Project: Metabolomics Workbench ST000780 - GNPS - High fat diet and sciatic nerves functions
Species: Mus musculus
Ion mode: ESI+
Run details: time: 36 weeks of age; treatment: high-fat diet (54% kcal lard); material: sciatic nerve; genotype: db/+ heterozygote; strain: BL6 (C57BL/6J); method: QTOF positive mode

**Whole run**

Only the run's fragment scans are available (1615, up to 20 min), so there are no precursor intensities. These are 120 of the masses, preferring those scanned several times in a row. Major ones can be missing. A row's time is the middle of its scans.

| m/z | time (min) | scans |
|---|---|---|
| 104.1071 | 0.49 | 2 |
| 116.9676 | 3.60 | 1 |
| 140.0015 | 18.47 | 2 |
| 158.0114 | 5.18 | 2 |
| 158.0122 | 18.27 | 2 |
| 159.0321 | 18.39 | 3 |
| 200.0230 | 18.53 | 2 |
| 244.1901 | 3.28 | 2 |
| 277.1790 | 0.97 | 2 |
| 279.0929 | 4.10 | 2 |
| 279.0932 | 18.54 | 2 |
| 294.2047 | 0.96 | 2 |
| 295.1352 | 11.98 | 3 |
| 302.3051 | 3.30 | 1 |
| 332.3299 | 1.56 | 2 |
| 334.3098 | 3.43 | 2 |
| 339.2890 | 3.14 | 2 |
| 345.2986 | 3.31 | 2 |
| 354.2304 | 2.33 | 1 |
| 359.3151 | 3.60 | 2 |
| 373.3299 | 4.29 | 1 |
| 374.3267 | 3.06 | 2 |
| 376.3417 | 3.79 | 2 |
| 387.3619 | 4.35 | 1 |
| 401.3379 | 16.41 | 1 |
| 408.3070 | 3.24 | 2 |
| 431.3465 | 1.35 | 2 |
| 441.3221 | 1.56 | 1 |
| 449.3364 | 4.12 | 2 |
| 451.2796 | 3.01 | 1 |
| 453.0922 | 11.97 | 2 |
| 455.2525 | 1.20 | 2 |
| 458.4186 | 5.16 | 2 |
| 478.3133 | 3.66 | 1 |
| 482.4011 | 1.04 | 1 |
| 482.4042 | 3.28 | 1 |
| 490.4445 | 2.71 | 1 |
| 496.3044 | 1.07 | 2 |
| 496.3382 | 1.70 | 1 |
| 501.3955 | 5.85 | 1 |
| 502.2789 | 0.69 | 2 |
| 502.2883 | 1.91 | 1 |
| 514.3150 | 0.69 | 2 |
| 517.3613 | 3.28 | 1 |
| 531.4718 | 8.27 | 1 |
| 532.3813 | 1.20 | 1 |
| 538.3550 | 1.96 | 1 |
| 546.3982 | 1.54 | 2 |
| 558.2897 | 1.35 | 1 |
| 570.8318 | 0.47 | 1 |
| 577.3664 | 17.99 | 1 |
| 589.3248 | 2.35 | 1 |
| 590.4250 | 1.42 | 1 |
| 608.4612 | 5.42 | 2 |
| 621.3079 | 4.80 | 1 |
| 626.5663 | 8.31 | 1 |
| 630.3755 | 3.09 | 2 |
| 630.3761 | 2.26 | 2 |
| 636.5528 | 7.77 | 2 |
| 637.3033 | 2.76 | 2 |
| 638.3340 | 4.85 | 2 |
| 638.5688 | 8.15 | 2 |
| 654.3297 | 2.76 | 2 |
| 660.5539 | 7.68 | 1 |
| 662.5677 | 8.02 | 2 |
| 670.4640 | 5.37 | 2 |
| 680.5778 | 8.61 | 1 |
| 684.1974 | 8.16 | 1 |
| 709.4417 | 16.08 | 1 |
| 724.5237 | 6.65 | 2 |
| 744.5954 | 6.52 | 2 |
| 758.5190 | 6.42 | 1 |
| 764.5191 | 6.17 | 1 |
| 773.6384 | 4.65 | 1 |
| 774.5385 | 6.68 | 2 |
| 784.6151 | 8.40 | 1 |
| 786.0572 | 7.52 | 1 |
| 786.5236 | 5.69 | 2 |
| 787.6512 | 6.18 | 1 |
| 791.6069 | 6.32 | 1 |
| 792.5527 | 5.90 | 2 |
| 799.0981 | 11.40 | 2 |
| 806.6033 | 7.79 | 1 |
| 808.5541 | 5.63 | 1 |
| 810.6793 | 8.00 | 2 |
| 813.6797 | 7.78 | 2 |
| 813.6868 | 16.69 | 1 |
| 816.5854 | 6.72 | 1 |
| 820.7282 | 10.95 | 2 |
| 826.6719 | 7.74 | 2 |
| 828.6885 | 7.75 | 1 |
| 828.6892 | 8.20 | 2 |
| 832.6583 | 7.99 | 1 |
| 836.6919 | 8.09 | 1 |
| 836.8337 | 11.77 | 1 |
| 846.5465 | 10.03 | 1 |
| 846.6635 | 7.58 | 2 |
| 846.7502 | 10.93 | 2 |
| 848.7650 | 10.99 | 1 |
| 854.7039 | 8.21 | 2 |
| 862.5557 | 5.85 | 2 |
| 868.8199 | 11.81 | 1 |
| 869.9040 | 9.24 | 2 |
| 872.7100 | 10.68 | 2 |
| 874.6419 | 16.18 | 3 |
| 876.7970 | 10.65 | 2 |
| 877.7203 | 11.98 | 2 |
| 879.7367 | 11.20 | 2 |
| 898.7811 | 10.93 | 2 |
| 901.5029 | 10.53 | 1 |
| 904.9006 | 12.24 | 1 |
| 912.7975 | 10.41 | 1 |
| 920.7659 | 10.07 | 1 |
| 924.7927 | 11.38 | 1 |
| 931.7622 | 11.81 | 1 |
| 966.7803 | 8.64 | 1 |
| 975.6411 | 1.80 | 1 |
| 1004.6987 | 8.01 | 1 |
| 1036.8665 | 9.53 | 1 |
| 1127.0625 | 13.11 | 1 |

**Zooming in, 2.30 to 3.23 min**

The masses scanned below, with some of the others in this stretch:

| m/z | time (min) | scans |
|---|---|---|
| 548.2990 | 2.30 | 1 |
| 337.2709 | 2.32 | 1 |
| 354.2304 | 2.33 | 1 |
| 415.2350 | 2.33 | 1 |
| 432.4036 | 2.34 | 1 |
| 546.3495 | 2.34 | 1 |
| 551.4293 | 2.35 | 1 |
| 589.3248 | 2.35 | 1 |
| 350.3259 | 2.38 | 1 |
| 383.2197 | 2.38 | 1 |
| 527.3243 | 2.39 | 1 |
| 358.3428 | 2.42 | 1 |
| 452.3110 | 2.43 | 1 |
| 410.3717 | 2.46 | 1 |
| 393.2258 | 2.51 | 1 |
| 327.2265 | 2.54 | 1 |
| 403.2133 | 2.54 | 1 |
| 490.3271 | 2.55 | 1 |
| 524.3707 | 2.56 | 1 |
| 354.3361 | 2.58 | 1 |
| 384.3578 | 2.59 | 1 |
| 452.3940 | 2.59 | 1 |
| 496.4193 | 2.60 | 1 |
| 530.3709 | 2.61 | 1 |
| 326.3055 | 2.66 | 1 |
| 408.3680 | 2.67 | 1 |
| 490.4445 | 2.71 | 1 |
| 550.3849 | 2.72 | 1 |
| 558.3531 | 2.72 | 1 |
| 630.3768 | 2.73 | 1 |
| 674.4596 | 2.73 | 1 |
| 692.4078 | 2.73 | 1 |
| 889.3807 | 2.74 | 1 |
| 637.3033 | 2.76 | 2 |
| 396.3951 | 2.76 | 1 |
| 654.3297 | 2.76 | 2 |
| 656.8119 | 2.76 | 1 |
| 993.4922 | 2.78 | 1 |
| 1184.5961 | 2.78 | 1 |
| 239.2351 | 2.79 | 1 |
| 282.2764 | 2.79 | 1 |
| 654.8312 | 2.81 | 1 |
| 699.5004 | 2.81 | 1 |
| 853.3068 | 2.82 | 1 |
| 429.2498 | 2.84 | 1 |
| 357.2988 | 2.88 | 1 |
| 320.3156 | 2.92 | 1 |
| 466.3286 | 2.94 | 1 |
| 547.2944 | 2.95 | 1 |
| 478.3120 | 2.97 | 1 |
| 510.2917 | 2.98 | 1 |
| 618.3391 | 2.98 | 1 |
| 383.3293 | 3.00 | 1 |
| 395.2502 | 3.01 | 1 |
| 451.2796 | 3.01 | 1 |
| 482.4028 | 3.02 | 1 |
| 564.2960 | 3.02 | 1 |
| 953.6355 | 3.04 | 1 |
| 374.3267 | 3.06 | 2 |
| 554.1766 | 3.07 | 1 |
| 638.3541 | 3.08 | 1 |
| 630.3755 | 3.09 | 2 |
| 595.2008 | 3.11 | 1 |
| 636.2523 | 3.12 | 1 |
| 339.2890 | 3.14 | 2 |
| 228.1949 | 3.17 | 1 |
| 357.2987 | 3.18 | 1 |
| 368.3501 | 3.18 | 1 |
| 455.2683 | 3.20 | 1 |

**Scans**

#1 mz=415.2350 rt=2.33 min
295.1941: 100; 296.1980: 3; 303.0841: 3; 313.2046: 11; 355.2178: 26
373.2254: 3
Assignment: Losses from the precursor: C2H4O2 to 355.2178. Ranked ion formulas (unconfirmed): C19H35N4O4S+ 0.09. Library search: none.

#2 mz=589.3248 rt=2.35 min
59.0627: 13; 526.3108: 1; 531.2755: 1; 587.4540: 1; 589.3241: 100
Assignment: Tentative composition C35H45N2O6+. Another ion of the same compound would help confirm this.

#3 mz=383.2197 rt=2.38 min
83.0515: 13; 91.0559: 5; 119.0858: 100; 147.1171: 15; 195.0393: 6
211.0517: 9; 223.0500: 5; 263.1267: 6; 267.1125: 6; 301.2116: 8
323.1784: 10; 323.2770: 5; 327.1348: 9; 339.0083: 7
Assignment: Fragments with one fitting formula: 147.1171 C11H15+, 119.0858 C9H11+. No confident formula. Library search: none.

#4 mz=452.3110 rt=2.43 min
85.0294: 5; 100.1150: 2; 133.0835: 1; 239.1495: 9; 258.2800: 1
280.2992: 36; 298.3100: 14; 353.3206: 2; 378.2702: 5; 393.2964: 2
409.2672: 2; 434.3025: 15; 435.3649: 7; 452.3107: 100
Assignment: [M+H]+ of LPE O-17:1, C22H46NO6P.
Peak formulas, by exact mass: 85.0294 C4H5O2+; 280.2992 C19H38N+ (loss of C3H9O6P); 298.3100 C19H40NO+ (loss of C3H7O5P); 434.3025 C22H45NO5P+ (loss of H2O); 452.3107 C22H47NO6P+ (precursor)

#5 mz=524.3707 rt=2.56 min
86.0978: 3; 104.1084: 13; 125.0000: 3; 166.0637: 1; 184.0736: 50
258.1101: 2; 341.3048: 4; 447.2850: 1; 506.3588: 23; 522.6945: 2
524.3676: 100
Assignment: Fragments are those of a lysophosphatidylcholine. Mass fits LPC 18:0, C26H54NO7P, as [M+H]+.
Peak formulas, by exact mass: 125.0000 C2H6O4P+; 184.0736 C5H15NO4P+; 341.3048 C21H41O3+ (loss of C5H14NO4P); 506.3588 C26H53NO6P+ (loss of H2O); 524.3676 C26H55NO7P+ (precursor)

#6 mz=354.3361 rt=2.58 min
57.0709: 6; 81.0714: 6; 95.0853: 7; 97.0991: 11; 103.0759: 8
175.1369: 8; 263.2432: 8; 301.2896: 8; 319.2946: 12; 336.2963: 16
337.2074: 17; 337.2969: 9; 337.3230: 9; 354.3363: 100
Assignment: Composition C22H44NO2+; not identified further. A better scan would help confirm this.

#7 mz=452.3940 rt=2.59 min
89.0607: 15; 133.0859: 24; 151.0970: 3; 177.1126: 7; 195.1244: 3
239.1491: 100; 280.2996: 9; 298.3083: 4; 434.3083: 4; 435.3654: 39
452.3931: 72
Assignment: C24H54NO6+; most likely C24H50O6 as [M+NH4]+. No structure assigned. Likely class: Organooxygen compounds.
Possible structures for C24H50O6 [M+NH4]+ (probability): CCCCCCCCCCCCCCOCCOCCOCCOCCOCCO, p=0.43; CCCCCCCCCCCCC(C)OCCOCCOCCOCCOCCO (in silico), p=0.05; other, p=0.52
Peak formulas, by exact mass: 239.1491 C10H23O6+; 435.3654 C24H51O6+ (loss of NH3); 452.3931 C24H54NO6+ (precursor)

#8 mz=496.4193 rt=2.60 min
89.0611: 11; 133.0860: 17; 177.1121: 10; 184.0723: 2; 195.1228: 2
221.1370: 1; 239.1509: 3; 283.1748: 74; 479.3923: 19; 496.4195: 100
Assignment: C26H58NO7+; most likely C26H54O7 as [M+NH4]+. No structure assigned. Likely class: Organooxygen compounds.
Peak formulas, by exact mass: 239.1509 C10H23O6+; 283.1748 C12H27O7+; 479.3923 C26H55O7+ (loss of NH3); 496.4195 C26H58NO7+ (precursor)

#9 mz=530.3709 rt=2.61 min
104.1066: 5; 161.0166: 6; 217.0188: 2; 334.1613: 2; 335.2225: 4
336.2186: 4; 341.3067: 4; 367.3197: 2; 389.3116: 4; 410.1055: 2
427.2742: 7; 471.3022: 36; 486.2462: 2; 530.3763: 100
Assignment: Losses from the precursor: C3H9N to 471.3022. Fragments with one fitting formula: 104.1066 C5H14NO+. No confident formula. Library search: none.

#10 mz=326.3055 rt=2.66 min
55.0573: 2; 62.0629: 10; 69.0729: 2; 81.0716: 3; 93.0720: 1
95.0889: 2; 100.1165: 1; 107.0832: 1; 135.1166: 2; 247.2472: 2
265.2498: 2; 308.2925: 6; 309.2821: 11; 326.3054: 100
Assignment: Tentative composition C20H40NO2+. A better scan would help confirm this.

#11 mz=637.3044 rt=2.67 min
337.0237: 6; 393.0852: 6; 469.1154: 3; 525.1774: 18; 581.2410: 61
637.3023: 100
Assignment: Tentative composition C33H51O8P2+. Another ion of the same compound would help confirm this.
Peak formulas, by exact mass: 337.0237 C11H15O8P2+; 393.0852 C15H23O8P2+; 469.1154 C21H27O8P2+ (loss of C12H24); 525.1774 C25H35O8P2+ (loss of C8H16); 581.2410 C29H43O8P2+ (loss of C4H8); 637.3023 C33H51O8P2+ (precursor)

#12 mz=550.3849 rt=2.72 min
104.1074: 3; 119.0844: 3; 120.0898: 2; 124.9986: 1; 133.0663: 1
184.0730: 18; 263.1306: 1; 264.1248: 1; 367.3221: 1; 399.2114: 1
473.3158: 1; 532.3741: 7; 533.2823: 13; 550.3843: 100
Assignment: Level 3: LPC 20:1 | C28H56NO7P | [M+H]+. Double-bond position and branching are not determined.
Peak formulas, by exact mass: 104.1074 C5H14NO+; 184.0730 C5H15NO4P+; 264.1248 C14H18NO4+; 367.3221 C23H43O3+ (loss of C5H14NO4P); 532.3741 C28H55NO6P+ (loss of H2O); 550.3843 C28H57NO7P+ (precursor)

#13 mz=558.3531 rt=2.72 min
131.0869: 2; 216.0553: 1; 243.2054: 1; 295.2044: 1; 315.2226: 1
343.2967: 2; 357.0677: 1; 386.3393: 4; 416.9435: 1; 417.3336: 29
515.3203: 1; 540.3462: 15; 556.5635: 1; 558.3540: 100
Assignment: lysophosphatidylethanolamine; LPE 24:4; C29H52NO7P; [M+H]+. The chain is known only by its carbons and double bonds.
Peak formulas, by exact mass: 131.0869 C10H11+; 417.3336 C27H45O3+ (loss of C2H8NO4P); 540.3462 C29H51NO6P+ (loss of H2O); 558.3540 C29H53NO7P+ (precursor)

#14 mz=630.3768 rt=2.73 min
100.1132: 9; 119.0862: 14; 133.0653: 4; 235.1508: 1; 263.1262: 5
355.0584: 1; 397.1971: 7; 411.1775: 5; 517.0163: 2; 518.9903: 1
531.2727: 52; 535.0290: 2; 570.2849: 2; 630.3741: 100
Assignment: Fragments with one fitting formula: 119.0862 C9H11+, 100.1132 C6H14N+. No confident formula. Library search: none.

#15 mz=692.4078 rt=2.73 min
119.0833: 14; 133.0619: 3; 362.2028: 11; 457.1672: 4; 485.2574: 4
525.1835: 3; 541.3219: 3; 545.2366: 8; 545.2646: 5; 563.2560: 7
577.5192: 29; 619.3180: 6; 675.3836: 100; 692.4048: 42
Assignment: Losses from the precursor: NH3 to 675.3836. Ranked ion formulas (unconfirmed): C32H64NNaO11P+ 0.48; C34H59N3NaO10+ 0.10. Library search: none.

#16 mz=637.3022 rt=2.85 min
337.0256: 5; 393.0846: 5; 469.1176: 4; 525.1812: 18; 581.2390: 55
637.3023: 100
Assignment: Tentative composition C33H51O8P2+. Another ion of the same compound would help confirm this.
Peak formulas, by exact mass: 393.0846 C15H23O8P2+; 469.1176 C21H27O8P2+ (loss of C12H24); 525.1812 C25H35O8P2+ (loss of C8H16); 581.2390 C29H43O8P2+ (loss of C4H8); 637.3023 C33H51O8P2+ (precursor)

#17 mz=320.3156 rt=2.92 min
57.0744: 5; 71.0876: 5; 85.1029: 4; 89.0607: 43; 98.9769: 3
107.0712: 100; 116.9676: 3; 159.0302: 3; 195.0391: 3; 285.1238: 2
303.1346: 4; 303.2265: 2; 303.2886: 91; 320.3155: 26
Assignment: Tentatively 2-(2-tetradecoxyethoxy)ethanol, CCCCCCCCCCCCCCOCCOCCO or a related isomer (C18H38O3, [M+NH4]+).
Peak formulas, by exact mass: 107.0712 C4H11O3+; 303.2886 C18H39O3+ (loss of NH3); 320.3155 C18H42NO3+ (precursor)

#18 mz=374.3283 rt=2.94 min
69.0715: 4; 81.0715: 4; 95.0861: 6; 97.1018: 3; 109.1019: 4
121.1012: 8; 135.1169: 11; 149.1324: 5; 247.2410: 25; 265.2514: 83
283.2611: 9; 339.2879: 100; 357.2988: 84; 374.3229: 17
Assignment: [M+NH4]+ of MG 18:1, C21H40O4.
Peak formulas, by exact mass: 95.0861 C7H11+; 121.1012 C9H13+; 135.1169 C10H15+; 149.1324 C11H17+; 247.2410 C18H31+; 265.2514 C18H33O+; 339.2879 C21H39O3+ (loss of H2O + NH3); 357.2988 C21H41O4+ (loss of NH3); 374.3229 C21H44NO4+ (precursor)

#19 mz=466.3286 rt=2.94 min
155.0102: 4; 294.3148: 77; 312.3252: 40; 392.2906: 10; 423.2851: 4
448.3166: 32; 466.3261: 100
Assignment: C23H49NO6P+; most likely C23H48NO6P as [M+H]+. No structure assigned. Likely class: Glycerophospholipids.
Peak formulas, by exact mass: 155.0102 C3H8O5P+; 294.3148 C20H40N+ (loss of C3H9O6P); 312.3252 C20H42NO+ (loss of C3H7O5P); 392.2906 C20H43NO4P+ (loss of C3H6O2); 423.2851 C21H44O6P+ (loss of C2H5N); 448.3166 C23H47NO5P+ (loss of H2O); 466.3261 C23H49NO6P+ (precursor)

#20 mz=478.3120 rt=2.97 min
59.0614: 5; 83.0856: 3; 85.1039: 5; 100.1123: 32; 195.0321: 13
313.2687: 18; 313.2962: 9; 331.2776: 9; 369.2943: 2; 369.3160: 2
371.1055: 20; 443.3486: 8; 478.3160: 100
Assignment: Fragments with one fitting formula: 100.1123 C6H14N+, 83.0856 C6H11+, 59.0614 C2H7N2+. No confident formula. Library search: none.

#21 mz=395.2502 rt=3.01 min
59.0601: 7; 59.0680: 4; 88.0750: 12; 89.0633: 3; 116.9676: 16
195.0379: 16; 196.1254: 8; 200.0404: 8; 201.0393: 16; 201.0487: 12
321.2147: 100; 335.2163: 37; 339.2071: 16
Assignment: Fragments with one fitting formula: 88.0750 C4H10NO+, 59.0601 C2H7N2+. No confident formula. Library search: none.

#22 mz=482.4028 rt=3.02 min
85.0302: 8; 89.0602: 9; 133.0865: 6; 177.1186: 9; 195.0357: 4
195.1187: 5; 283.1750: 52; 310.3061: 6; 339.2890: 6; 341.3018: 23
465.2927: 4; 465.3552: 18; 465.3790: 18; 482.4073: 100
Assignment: C25H56NO7+; most likely C25H52O7 as [M+NH4]+. No structure assigned. A better scan would help confirm this.
Possible structures for C25H52O7 [M+NH4]+ (probability): CCCCCCCCCCCCCOCCOCCOCCOCCOCCOCCO, p=0.21; CCCCCCCCCCCC(C)OCCOCCOCCOCCOCCOCCO (in silico), p=0.07; other, p=0.72
Peak formulas, by exact mass: 283.1750 C12H27O7+ (loss of C13H29N); 465.3790 C25H53O7+ (loss of NH3); 482.4073 C25H56NO7+ (precursor)

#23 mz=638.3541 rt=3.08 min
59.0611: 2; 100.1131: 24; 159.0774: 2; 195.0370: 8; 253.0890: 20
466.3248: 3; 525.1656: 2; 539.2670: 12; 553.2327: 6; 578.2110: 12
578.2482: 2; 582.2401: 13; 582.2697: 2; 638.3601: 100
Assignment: Fragments with one fitting formula: 100.1131 C6H14N+, 59.0611 C2H7N2+. No confident formula. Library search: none.

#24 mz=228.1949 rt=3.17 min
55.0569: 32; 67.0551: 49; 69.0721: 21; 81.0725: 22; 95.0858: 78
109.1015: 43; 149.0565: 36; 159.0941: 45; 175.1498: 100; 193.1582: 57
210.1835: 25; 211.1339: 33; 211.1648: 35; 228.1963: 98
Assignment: Composition C13H26NO2+; not identified further. A better scan would help confirm this.

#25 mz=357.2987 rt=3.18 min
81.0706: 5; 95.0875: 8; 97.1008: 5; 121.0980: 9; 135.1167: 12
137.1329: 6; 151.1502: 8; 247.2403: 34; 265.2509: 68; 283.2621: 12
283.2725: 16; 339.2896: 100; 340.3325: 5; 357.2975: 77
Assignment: C21H40O4, seen as [M+H]+: MG 18:1. Compound class: monoacylglycerol.
Peak formulas, by exact mass: 81.0706 C6H9+; 97.1008 C7H13+; 135.1167 C10H15+; 137.1329 C10H17+; 265.2509 C18H33O+ (loss of C3H8O3); 283.2621 C18H35O2+ (loss of C3H6O2); 339.2896 C21H39O3+ (loss of H2O); 357.2975 C21H41O4+ (precursor)

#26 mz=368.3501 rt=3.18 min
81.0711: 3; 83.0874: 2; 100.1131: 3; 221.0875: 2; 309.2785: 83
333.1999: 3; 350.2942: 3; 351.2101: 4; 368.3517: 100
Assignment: Tentatively the lipid FA 18:1 ester of choline (C23H46NO2, [M]+).
Peak formulas, by exact mass: 100.1131 C6H14N+; 309.2785 C20H37O2+ (loss of C3H9N); 368.3517 C23H46NO2+ (precursor)

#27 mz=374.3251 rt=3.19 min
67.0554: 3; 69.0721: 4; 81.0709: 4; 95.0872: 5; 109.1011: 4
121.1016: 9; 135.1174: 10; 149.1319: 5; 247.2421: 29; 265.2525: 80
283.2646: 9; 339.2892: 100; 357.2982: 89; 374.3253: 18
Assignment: [M+NH4]+ of MG 18:1, C21H40O4.
Peak formulas, by exact mass: 109.1011 C8H13+; 121.1016 C9H13+; 135.1174 C10H15+; 149.1319 C11H17+; 247.2421 C18H31+; 265.2525 C18H33O+; 283.2646 C18H35O2+ (loss of C3H9NO2); 339.2892 C21H39O3+ (loss of H2O + NH3); 357.2982 C21H41O4+ (loss of NH3); 374.3253 C21H44NO4+ (precursor)

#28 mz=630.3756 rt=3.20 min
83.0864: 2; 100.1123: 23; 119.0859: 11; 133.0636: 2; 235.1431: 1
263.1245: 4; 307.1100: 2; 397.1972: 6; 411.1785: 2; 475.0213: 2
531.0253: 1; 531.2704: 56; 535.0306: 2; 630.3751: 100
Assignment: Fragments with one fitting formula: 119.0859 C9H11+, 100.1123 C6H14N+. No confident formula. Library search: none.

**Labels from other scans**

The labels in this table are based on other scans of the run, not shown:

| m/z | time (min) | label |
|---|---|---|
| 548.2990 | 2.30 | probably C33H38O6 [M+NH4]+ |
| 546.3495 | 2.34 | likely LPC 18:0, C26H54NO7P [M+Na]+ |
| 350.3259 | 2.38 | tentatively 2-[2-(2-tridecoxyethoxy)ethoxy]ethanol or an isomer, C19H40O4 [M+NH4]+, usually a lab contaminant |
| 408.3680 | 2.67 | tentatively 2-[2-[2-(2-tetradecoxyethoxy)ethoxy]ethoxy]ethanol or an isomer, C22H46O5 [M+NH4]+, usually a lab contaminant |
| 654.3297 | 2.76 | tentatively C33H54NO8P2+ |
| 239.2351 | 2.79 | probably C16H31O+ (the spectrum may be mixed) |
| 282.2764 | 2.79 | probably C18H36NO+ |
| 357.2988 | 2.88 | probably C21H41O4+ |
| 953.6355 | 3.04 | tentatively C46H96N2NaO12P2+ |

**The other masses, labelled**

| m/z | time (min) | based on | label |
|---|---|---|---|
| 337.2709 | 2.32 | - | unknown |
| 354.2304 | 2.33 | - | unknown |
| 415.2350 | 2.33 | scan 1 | unknown |
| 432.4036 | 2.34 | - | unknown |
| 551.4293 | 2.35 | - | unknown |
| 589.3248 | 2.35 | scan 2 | tentatively C35H45N2O6+ |
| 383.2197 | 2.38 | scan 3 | unknown |
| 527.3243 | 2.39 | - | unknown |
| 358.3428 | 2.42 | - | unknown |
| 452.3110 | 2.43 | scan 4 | LPE O-17:1, C22H46NO6P [M+H]+ |
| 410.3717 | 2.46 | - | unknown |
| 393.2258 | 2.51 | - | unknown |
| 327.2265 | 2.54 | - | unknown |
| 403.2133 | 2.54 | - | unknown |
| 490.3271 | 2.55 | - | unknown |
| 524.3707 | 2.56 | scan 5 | LPC 18:0, C26H54NO7P [M+H]+ |
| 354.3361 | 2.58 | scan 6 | probably C22H44NO2+ |
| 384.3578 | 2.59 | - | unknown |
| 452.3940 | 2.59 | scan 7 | probably C24H50O6 [M+NH4]+, in a PEG-type series, so probably a contaminant |
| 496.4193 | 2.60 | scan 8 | probably C26H54O7 [M+NH4]+, in a PEG-type series, so probably a contaminant |
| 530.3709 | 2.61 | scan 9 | unknown |
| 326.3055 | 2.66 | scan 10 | tentatively C20H40NO2+ |
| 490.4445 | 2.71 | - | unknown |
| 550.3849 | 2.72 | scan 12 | LPC 20:1, C28H56NO7P [M+H]+ |
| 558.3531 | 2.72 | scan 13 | LPE 24:4, C29H52NO7P [M+H]+ |
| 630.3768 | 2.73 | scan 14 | unknown |
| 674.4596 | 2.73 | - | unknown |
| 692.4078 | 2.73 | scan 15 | unknown |
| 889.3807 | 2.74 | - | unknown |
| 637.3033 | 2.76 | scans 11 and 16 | tentatively C33H51O8P2+ |
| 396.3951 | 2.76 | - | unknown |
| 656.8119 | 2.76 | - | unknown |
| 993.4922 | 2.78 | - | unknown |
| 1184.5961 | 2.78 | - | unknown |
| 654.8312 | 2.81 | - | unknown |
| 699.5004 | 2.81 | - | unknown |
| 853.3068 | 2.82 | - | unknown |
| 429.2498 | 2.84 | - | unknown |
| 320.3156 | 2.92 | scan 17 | tentatively 2-(2-tetradecoxyethoxy)ethanol or an isomer, C18H38O3 [M+NH4]+, usually a lab contaminant |
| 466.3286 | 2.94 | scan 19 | probably C23H48NO6P [M+H]+ |
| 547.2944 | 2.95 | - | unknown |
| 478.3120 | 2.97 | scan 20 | unknown |
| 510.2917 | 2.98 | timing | probably [M+2Na-H]+ of the molecule that gives 466.3286 (C23H48NO6P) |
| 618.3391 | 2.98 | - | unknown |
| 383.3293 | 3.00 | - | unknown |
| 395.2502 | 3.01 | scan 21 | unknown |
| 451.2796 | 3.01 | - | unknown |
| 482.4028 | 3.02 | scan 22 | probably C25H52O7 [M+NH4]+ |
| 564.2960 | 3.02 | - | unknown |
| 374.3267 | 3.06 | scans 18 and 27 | MG 18:1, C21H40O4 [M+NH4]+ |
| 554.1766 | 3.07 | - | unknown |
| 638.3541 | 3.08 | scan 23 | unknown |
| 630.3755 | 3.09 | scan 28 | unknown |
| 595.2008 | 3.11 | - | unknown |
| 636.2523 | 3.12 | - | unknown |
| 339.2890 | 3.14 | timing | probably [M+H-H2O]+ of the molecule that gives 357.2987 (putatively MG 18:1) |
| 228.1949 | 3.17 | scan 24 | probably C13H26NO2+ |
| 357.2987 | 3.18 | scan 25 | putatively MG 18:1, C21H40O4 [M+H]+ |
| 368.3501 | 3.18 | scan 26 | tentatively FA 18:1 ester of choline, C23H46NO2 [M]+ |
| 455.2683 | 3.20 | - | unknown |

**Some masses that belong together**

- At 2.94 min, 2 masses probably come from one molecule, C23H48NO6P: 466.3286 [M+H]+ and 510.2917 [M+2Na-H]+.
- At 3.18 min, 2 masses probably come from one molecule, putatively MG 18:1 (C21H40O4): 357.2987 [M+H]+ and 339.2890 [M+H-H2O]+.